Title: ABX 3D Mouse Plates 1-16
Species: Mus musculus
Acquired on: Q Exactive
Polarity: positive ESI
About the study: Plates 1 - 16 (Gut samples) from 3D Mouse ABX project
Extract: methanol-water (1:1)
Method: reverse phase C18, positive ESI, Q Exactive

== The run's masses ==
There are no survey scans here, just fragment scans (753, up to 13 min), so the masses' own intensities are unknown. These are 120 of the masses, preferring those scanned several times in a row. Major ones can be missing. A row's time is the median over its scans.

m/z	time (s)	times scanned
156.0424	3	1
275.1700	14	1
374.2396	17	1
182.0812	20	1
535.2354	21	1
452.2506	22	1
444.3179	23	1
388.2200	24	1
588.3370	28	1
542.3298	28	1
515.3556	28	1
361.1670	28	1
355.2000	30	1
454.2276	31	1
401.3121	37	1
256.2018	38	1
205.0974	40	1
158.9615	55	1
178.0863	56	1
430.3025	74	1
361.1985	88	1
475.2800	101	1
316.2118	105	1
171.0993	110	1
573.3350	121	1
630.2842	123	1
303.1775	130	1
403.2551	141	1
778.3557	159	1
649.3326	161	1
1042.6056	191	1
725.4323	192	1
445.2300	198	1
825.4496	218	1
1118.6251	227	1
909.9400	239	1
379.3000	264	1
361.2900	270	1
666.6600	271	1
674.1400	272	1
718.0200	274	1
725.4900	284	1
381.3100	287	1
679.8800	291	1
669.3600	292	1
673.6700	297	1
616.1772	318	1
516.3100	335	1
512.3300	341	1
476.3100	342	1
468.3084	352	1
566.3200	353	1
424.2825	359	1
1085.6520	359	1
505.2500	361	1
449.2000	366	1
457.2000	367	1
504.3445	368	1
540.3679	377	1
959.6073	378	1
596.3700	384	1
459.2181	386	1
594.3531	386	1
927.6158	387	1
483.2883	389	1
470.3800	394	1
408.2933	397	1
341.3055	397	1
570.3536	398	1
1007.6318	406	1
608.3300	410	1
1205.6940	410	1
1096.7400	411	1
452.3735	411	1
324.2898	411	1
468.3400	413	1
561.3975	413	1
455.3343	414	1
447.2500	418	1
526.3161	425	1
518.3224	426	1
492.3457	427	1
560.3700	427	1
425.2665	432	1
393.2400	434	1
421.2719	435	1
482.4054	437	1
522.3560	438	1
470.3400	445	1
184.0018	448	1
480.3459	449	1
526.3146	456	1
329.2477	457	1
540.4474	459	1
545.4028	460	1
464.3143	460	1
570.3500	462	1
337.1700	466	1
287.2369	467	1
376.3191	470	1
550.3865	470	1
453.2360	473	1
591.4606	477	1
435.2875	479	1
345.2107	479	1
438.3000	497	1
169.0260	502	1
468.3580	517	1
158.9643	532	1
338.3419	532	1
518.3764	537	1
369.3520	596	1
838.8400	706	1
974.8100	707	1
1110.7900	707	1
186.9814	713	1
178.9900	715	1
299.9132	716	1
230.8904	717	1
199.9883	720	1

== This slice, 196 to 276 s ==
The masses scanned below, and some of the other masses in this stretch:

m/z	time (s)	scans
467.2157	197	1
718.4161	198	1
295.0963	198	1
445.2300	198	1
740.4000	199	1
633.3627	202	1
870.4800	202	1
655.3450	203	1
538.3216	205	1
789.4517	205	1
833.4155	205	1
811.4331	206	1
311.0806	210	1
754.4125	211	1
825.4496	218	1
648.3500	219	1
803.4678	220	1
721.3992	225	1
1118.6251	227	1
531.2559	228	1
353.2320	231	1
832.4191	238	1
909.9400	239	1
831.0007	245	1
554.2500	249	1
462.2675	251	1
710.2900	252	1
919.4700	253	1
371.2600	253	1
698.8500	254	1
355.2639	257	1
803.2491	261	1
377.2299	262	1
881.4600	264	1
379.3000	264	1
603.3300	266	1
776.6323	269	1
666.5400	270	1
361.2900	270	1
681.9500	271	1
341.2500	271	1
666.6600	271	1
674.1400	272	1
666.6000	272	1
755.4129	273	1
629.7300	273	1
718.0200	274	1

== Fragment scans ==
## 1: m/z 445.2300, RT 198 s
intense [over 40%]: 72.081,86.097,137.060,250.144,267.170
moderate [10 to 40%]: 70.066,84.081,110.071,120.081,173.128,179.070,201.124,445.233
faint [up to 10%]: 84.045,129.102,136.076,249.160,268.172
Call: By mass alone: 136.076 C8H10NO+, 129.102 C6H13N2O+, 120.081 C8H10N+, 110.071 C5H8N3+, 86.097 C5H12N+, 84.081 C5H10N+, 84.045 C4H6NO+, 72.081 C4H10N+, 70.066 C4H8N+. Often a marker: 86.097 (leucine or isoleucine immonium), 84.081 (lysine or pipecolate immonium), 70.066 (proline immonium); isomers are possible. Candidate ion formulas, none certain: C19H33N4O8+ 0.37.

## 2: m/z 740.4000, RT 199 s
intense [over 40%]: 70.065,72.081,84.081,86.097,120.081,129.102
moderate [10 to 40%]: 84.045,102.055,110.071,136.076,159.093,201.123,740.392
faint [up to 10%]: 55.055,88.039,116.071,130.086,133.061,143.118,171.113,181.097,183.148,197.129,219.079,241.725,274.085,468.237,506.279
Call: By mass alone: 143.118 C7H15N2O+, 136.076 C8H10NO+, 130.086 C6H12NO2+, 129.102 C6H13N2O+, 120.081 C8H10N+, 116.071 C5H10NO2+, 110.071 C5H8N3+, 102.055 C4H8NO2+, 88.039 C3H6NO2+, 86.097 C5H12N+, 84.081 C5H10N+, 84.045 C4H6NO+, 72.081 C4H10N+, 70.065 C4H8N+, 55.055 C4H7+. Often a marker: 136.076 (tyrosine immonium), 120.081 (phenylalanine immonium), 110.071 (histidine immonium); isomers are possible.

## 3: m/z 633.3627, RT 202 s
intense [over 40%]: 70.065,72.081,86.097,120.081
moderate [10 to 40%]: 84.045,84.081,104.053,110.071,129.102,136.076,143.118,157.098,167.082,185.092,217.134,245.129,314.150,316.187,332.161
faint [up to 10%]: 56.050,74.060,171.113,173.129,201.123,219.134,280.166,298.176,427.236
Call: C31H49N6O8+; most likely C31H48N6O8 as [M+H]+. No structure assigned. A better scan would help confirm this.
Annotated peaks: 56.050 C3H6N+; 70.065 C4H8N+; 72.081 C4H10N+; 74.060 C3H8NO+; 84.045 C4H6NO+; 84.081 C5H10N+; 86.097 C5H12N+; 110.071 C5H8N3+; 120.081 C8H10N+; 129.102 C6H13N2O+; 136.076 C8H10NO+; 143.118 C7H15N2O+; 157.098 C7H13N2O2+; 167.082 C8H11N2O2+; 171.113 C8H15N2O2+; 173.129 C8H17N2O2+; 185.092 C8H13N2O3+; 201.123 C9H17N2O3+; 217.134 C13H17N2O+; 219.134 C9H19N2O4+; 245.129 C14H17N2O2+; 280.166 C14H22N3O3+; 298.176 C14H24N3O4+; 314.150 C17H20N3O3+; 316.187 C14H26N3O5+; 332.161 C17H22N3O4+

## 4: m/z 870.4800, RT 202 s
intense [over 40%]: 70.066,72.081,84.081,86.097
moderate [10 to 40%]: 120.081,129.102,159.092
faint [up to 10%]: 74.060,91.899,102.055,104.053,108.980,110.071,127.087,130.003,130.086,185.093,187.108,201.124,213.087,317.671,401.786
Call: By mass alone: 159.092 C10H11N2+, 129.102 C6H13N2O+, 127.087 C6H11N2O+, 120.081 C8H10N+, 110.071 C5H8N3+, 102.055 C4H8NO2+, 86.097 C5H12N+, 84.081 C5H10N+, 74.060 C3H8NO+, 72.081 C4H10N+, 70.066 C4H8N+. Often a marker: 159.092 (tryptophan immonium), 120.081 (phenylalanine immonium), 86.097 (leucine or isoleucine immonium); isomers are possible.

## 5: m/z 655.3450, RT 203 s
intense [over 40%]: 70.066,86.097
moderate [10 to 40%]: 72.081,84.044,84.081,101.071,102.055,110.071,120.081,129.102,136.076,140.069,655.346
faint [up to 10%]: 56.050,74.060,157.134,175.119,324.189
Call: Elutes with scan 3, and together they fit one molecule, C31H48N6O8, as [M+H]+ there and [M+Na]+ here. The ion is then C31H48N6NaO8+.
Annotated peaks: 56.050 C3H6N+; 70.066 C4H8N+; 72.081 C4H10N+; 74.060 C3H8NO+; 84.044 C4H6NO+; 84.081 C5H10N+; 86.097 C5H12N+; 101.071 C4H9N2O+; 102.055 C4H8NO2+; 110.071 C5H8N3+; 120.081 C8H10N+; 129.102 C6H13N2O+; 136.076 C8H10NO+; 140.069 C5H11NNaO2+; 157.134 C8H17N2O+; 175.119 C6H15N4O2+; 655.346 C31H48N6NaO8+ precursor

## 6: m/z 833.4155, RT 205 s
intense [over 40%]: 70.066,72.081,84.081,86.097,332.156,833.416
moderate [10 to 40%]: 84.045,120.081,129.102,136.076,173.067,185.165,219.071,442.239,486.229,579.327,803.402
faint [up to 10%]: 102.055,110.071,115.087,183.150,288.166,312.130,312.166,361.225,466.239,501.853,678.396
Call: By mass alone: 136.076 C8H10NO+, 129.102 C6H13N2O+, 120.081 C8H10N+, 115.087 C5H11N2O+, 110.071 C5H8N3+, 102.055 C4H8NO2+, 86.097 C5H12N+, 84.081 C5H10N+, 84.045 C4H6NO+, 72.081 C4H10N+, 70.066 C4H8N+. Often a marker: 136.076 (tyrosine immonium), 120.081 (phenylalanine immonium), 86.097 (leucine or isoleucine immonium); isomers are possible.

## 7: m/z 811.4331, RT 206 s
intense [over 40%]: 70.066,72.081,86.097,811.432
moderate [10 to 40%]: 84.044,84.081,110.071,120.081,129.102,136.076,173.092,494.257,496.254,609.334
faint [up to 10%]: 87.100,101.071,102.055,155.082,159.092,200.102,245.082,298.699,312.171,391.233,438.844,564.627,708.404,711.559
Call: C38H60N8NaO10+; most likely C38H60N8O10 as [M+Na]+. No structure assigned. Likely class: Polypeptides. This ion alone may not settle the call.
Annotated peaks: 70.066 C4H8N+; 72.081 C4H10N+; 84.044 C4H6NO+; 84.081 C5H10N+; 86.097 C5H12N+; 101.071 C4H9N2O+; 102.055 C4H8NO2+; 110.071 C5H8N3+; 120.081 C8H10N+; 129.102 C6H13N2O+; 136.076 C8H10NO+; 155.082 C7H11N2O2+; 159.092 C10H11N2+; 173.092 C7H13N2O3+; 200.102 C6H15N3NaO3+; 312.171 C18H22N3O2+; 609.334 C25H46N8NaO8+; 811.432 C38H60N8NaO10+ precursor

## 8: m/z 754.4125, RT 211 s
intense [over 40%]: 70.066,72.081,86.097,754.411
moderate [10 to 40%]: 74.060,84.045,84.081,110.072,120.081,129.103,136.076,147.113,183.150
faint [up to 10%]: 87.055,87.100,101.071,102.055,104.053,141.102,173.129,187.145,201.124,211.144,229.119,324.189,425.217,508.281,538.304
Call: C36H57N7NaO9+; most likely C36H57N7O9 as [M+Na]+. No structure assigned. This ion alone may not settle the call.
Annotated peaks: 70.066 C4H8N+; 72.081 C4H10N+; 74.060 C3H8NO+; 84.045 C4H6NO+; 84.081 C5H10N+; 86.097 C5H12N+; 87.055 C3H7N2O+; 101.071 C4H9N2O+; 102.055 C4H8NO2+; 110.072 C5H8N3+; 120.081 C8H10N+; 129.103 C6H13N2O+; 136.076 C8H10NO+; 141.102 C7H13N2O+; 147.113 C6H15N2O2+; 173.129 C8H17N2O2+; 183.150 C10H19N2O+; 187.145 C9H19N2O2+; 201.124 C9H17N2O3+; 211.144 C11H19N2O2+; 229.119 C10H17N2O4+; 754.411 C36H57N7NaO9+ precursor

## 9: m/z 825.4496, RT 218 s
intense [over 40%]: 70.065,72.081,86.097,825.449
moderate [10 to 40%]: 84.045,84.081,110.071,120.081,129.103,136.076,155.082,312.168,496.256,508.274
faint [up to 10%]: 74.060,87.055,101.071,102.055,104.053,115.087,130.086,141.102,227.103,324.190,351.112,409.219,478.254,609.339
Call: Best ion formula, uncertain: C41H61N8O10+. A better scan would help confirm this.
Annotated peaks: 70.065 C4H8N+; 72.081 C4H10N+; 74.060 C3H8NO+; 84.045 C4H6NO+; 84.081 C5H10N+; 86.097 C5H12N+; 87.055 C3H7N2O+; 101.071 C4H9N2O+; 102.055 C4H8NO2+; 110.071 C5H8N3+; 115.087 C5H11N2O+; 120.081 C8H10N+; 129.103 C6H13N2O+; 130.086 C6H12NO2+; 136.076 C8H10NO+; 141.102 C7H13N2O+; 155.082 C7H11N2O2+; 227.103 C10H15N2O4+; 312.168 C13H22N5O4+; 351.112 C23H15N2O2+; 508.274 C19H38N7O9+; 825.449 C41H61N8O10+ precursor

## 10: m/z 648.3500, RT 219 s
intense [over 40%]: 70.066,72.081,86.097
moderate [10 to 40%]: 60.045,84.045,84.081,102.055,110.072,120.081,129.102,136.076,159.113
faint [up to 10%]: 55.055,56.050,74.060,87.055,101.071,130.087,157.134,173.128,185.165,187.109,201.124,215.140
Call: By mass alone: 159.113 C7H15N2O2+, 136.076 C8H10NO+, 130.087 C6H12NO2+, 129.102 C6H13N2O+, 120.081 C8H10N+, 110.072 C5H8N3+, 102.055 C4H8NO2+, 101.071 C4H9N2O+, 87.055 C3H7N2O+, 86.097 C5H12N+, 84.081 C5H10N+, 84.045 C4H6NO+, 72.081 C4H10N+, 70.066 C4H8N+, 60.045 C2H6NO+, 55.055 C4H7+. Often a marker: 136.076 (tyrosine immonium), 120.081 (phenylalanine immonium), 110.072 (histidine immonium); isomers are possible. Candidate ion formulas, none certain: C33H50N3O10+ 0.15.

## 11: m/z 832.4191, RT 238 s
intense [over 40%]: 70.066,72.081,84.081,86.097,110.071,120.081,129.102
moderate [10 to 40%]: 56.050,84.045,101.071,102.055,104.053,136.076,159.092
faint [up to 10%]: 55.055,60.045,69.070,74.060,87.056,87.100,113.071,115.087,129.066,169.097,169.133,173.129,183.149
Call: By mass alone: 159.092 C10H11N2+, 136.076 C8H10NO+, 129.102 C6H13N2O+, 120.081 C8H10N+, 113.071 C5H9N2O+, 110.071 C5H8N3+, 102.055 C4H8NO2+, 101.071 C4H9N2O+, 87.056 C3H7N2O+, 86.097 C5H12N+, 84.081 C5H10N+, 84.045 C4H6NO+, 74.060 C3H8NO+, 72.081 C4H10N+, 70.066 C4H8N+, 60.045 C2H6NO+, 56.050 C3H6N+. Often a marker: 136.076 (tyrosine immonium), 120.081 (phenylalanine immonium), 110.071 (histidine immonium); isomers are possible.

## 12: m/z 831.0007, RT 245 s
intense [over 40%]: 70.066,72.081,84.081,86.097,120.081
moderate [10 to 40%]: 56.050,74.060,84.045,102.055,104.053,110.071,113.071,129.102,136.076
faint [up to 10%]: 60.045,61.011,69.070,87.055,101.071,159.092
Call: By mass alone: 159.092 C10H11N2+, 136.076 C8H10NO+, 129.102 C6H13N2O+, 120.081 C8H10N+, 113.071 C5H9N2O+, 110.071 C5H8N3+, 102.055 C4H8NO2+, 101.071 C4H9N2O+, 87.055 C3H7N2O+, 86.097 C5H12N+, 84.081 C5H10N+, 84.045 C4H6NO+, 74.060 C3H8NO+, 72.081 C4H10N+, 70.066 C4H8N+, 69.070 C5H9+, 60.045 C2H6NO+, 56.050 C3H6N+. Often a marker: 136.076 (tyrosine immonium), 120.081 (phenylalanine immonium), 110.071 (histidine immonium); isomers are possible.

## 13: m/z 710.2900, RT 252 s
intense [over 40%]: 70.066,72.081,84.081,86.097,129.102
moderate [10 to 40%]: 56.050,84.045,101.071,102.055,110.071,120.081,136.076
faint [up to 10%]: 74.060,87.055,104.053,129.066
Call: By mass alone: 136.076 C8H10NO+, 129.102 C6H13N2O+, 120.081 C8H10N+, 110.071 C5H8N3+, 102.055 C4H8NO2+, 101.071 C4H9N2O+, 86.097 C5H12N+, 84.081 C5H10N+, 84.045 C4H6NO+, 74.060 C3H8NO+, 72.081 C4H10N+, 70.066 C4H8N+, 56.050 C3H6N+. Often a marker: 136.076 (tyrosine immonium), 120.081 (phenylalanine immonium), 110.071 (histidine immonium); isomers are possible. Candidate ion formulas, none certain: C34H45N3NaO12+ 0.44.

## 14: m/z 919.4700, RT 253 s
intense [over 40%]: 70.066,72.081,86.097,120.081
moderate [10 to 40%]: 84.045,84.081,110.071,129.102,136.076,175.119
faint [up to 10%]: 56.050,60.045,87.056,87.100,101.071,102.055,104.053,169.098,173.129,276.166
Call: By mass alone: 173.129 C8H17N2O2+, 136.076 C8H10NO+, 129.102 C6H13N2O+, 120.081 C8H10N+, 110.071 C5H8N3+, 102.055 C4H8NO2+, 101.071 C4H9N2O+, 86.097 C5H12N+, 84.081 C5H10N+, 84.045 C4H6NO+, 72.081 C4H10N+, 70.066 C4H8N+, 56.050 C3H6N+. Often a marker: 136.076 (tyrosine immonium), 120.081 (phenylalanine immonium), 110.071 (histidine immonium); isomers are possible.

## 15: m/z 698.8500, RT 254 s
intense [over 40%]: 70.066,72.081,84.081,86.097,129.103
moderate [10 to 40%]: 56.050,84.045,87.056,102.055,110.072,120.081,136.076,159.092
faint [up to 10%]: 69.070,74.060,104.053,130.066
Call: By mass alone: 159.092 C10H11N2+, 136.076 C8H10NO+, 130.066 C9H8N+, 129.103 C6H13N2O+, 120.081 C8H10N+, 110.072 C5H8N3+, 102.055 C4H8NO2+, 87.056 C3H7N2O+, 86.097 C5H12N+, 84.081 C5H10N+, 84.045 C4H6NO+, 72.081 C4H10N+, 70.066 C4H8N+, 69.070 C5H9+, 56.050 C3H6N+. Often a marker: 159.092 (tryptophan immonium), 136.076 (tyrosine immonium), 120.081 (phenylalanine immonium); isomers are possible.

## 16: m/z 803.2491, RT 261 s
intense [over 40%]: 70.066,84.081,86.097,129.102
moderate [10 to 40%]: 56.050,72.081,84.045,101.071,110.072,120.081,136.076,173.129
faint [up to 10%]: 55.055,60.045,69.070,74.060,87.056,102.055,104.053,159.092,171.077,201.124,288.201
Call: By mass alone: 173.129 C8H17N2O2+, 136.076 C8H10NO+, 129.102 C6H13N2O+, 120.081 C8H10N+, 110.072 C5H8N3+, 102.055 C4H8NO2+, 101.071 C4H9N2O+, 87.056 C3H7N2O+, 86.097 C5H12N+, 84.081 C5H10N+, 84.045 C4H6NO+, 74.060 C3H8NO+, 72.081 C4H10N+, 70.066 C4H8N+, 69.070 C5H9+, 60.045 C2H6NO+, 56.050 C3H6N+. Often a marker: 136.076 (tyrosine immonium), 120.081 (phenylalanine immonium), 110.072 (histidine immonium); isomers are possible.

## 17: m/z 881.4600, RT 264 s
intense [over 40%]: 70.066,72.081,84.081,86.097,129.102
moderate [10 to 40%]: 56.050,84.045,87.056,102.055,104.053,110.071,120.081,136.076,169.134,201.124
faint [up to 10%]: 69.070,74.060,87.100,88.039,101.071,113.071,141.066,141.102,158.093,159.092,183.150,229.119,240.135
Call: By mass alone: 169.134 C9H17N2O+, 159.092 C10H11N2+, 158.093 C6H12N3O2+, 141.102 C7H13N2O+, 141.066 C6H9N2O2+, 136.076 C8H10NO+, 129.102 C6H13N2O+, 120.081 C8H10N+, 113.071 C5H9N2O+, 110.071 C5H8N3+, 102.055 C4H8NO2+, 101.071 C4H9N2O+, 88.039 C3H6NO2+, 87.056 C3H7N2O+, 86.097 C5H12N+, 84.081 C5H10N+, 84.045 C4H6NO+, 74.060 C3H8NO+, 72.081 C4H10N+, 70.066 C4H8N+, 69.070 C5H9+, 56.050 C3H6N+. Often a marker: 136.076 (tyrosine immonium), 120.081 (phenylalanine immonium), 110.071 (histidine immonium); isomers are possible.

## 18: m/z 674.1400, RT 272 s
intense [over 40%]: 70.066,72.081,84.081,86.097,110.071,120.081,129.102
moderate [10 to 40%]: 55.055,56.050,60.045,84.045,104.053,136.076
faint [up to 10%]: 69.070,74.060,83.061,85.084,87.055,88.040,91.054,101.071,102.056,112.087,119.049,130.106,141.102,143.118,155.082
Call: By mass alone: 136.076 C8H10NO+, 129.102 C6H13N2O+, 120.081 C8H10N+, 110.071 C5H8N3+, 102.056 C4H8NO2+, 101.071 C4H9N2O+, 91.054 C7H7+, 88.040 C3H6NO2+, 87.055 C3H7N2O+, 86.097 C5H12N+, 84.081 C5H10N+, 84.045 C4H6NO+, 74.060 C3H8NO+, 72.081 C4H10N+, 70.066 C4H8N+, 69.070 C5H9+, 60.045 C2H6NO+, 56.050 C3H6N+, 55.055 C4H7+. Often a marker: 136.076 (tyrosine immonium), 120.081 (phenylalanine immonium), 110.071 (histidine immonium); isomers are possible.

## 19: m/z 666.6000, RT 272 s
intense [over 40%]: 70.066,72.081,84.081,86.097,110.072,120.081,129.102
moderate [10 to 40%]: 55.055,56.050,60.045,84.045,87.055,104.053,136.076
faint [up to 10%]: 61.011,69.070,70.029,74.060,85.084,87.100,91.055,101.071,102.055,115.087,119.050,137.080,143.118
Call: By mass alone: 143.118 C7H15N2O+, 136.076 C8H10NO+, 129.102 C6H13N2O+, 120.081 C8H10N+, 115.087 C5H11N2O+, 110.072 C5H8N3+, 102.055 C4H8NO2+, 101.071 C4H9N2O+, 91.055 C7H7+, 87.055 C3H7N2O+, 86.097 C5H12N+, 84.081 C5H10N+, 84.045 C4H6NO+, 74.060 C3H8NO+, 72.081 C4H10N+, 70.066 C4H8N+, 70.029 C3H4NO+, 69.070 C5H9+, 60.045 C2H6NO+, 56.050 C3H6N+, 55.055 C4H7+. Often a marker: 136.076 (tyrosine immonium), 120.081 (phenylalanine immonium), 110.072 (histidine immonium); isomers are possible.

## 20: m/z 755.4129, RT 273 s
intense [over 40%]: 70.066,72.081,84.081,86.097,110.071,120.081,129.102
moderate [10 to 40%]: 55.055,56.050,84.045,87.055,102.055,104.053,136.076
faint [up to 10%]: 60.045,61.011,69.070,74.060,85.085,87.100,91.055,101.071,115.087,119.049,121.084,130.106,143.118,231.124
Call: By mass alone: 143.118 C7H15N2O+, 136.076 C8H10NO+, 129.102 C6H13N2O+, 120.081 C8H10N+, 110.071 C5H8N3+, 102.055 C4H8NO2+, 91.055 C7H7+, 87.055 C3H7N2O+, 86.097 C5H12N+, 84.081 C5H10N+, 84.045 C4H6NO+, 74.060 C3H8NO+, 72.081 C4H10N+, 70.066 C4H8N+, 69.070 C5H9+, 60.045 C2H6NO+, 56.050 C3H6N+, 55.055 C4H7+. Often a marker: 136.076 (tyrosine immonium), 120.081 (phenylalanine immonium), 110.071 (histidine immonium); isomers are possible.

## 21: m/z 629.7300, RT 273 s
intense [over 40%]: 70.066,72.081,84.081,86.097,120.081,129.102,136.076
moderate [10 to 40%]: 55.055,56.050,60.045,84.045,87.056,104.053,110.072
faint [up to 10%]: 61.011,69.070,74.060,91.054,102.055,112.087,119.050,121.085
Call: By mass alone: 136.076 C8H10NO+, 129.102 C6H13N2O+, 120.081 C8H10N+, 112.087 C5H10N3+, 110.072 C5H8N3+, 102.055 C4H8NO2+, 91.054 C7H7+, 87.056 C3H7N2O+, 86.097 C5H12N+, 84.081 C5H10N+, 84.045 C4H6NO+, 74.060 C3H8NO+, 72.081 C4H10N+, 70.066 C4H8N+, 69.070 C5H9+, 60.045 C2H6NO+, 56.050 C3H6N+, 55.055 C4H7+. Often a marker: 136.076 (tyrosine immonium), 120.081 (phenylalanine immonium), 110.072 (histidine immonium); isomers are possible.

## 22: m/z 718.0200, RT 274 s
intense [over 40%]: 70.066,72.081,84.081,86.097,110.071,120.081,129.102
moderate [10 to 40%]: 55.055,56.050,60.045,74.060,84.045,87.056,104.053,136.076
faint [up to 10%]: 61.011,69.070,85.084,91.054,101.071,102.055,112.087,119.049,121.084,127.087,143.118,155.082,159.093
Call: By mass alone: 155.082 C7H11N2O2+, 143.118 C7H15N2O+, 136.076 C8H10NO+, 129.102 C6H13N2O+, 120.081 C8H10N+, 110.071 C5H8N3+, 102.055 C4H8NO2+, 101.071 C4H9N2O+, 91.054 C7H7+, 87.056 C3H7N2O+, 86.097 C5H12N+, 84.081 C5H10N+, 84.045 C4H6NO+, 74.060 C3H8NO+, 72.081 C4H10N+, 70.066 C4H8N+, 69.070 C5H9+, 60.045 C2H6NO+, 56.050 C3H6N+, 55.055 C4H7+. Often a marker: 136.076 (tyrosine immonium), 120.081 (phenylalanine immonium), 110.071 (histidine immonium); isomers are possible.

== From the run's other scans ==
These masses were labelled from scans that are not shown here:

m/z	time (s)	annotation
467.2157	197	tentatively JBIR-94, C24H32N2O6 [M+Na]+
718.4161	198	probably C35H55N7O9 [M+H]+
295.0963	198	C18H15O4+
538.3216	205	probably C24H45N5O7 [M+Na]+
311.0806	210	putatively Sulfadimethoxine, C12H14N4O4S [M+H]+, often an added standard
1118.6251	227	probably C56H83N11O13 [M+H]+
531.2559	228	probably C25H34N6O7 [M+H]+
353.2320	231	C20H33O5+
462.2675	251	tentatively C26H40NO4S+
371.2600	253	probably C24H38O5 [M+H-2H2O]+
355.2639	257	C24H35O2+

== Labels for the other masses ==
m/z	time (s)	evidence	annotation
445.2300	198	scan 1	no label
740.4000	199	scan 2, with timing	probably [M+Na]+ of the molecule that gives 718.4161 (C35H55N7O9)
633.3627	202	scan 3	probably C31H48N6O8 [M+H]+
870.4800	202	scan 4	no label
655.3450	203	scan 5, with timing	probably [M+Na]+ of the molecule that gives 633.3627 (C31H48N6O8)
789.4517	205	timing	probably [M+H]+ of the molecule that gives 811.4331 (C38H60N8O10)
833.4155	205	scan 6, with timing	probably [M+2Na-H]+ of the molecule that gives 811.4331 (C38H60N8O10)
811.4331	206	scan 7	probably C38H60N8O10 [M+Na]+
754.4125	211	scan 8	probably C36H57N7O9 [M+Na]+
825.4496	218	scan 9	tentatively C41H61N8O10+
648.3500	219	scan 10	no label
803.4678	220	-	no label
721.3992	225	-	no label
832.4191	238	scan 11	no label
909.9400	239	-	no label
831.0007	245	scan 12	no label
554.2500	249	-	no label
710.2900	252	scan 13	no label
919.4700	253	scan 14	no label
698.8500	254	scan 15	no label
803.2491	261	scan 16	no label
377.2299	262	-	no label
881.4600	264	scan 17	no label
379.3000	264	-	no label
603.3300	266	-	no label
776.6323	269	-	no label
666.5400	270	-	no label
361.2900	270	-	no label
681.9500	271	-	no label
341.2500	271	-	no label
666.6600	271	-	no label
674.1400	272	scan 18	no label
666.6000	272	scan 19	no label
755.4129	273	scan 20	no label
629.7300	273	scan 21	no label
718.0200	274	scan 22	no label

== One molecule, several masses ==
- At 198 s, 2 masses probably come from one molecule, C35H55N7O9: 718.4161 [M+H]+ and 740.4000 [M+Na]+.
- At 202 s, 2 masses probably come from one molecule, C31H48N6O8: 633.3627 [M+H]+ and 655.3450 [M+Na]+.
- At 206 s, 3 masses probably come from one molecule, C38H60N8O10: 811.4331 [M+Na]+, 789.4517 [M+H]+ and 833.4155 [M+2Na-H]+.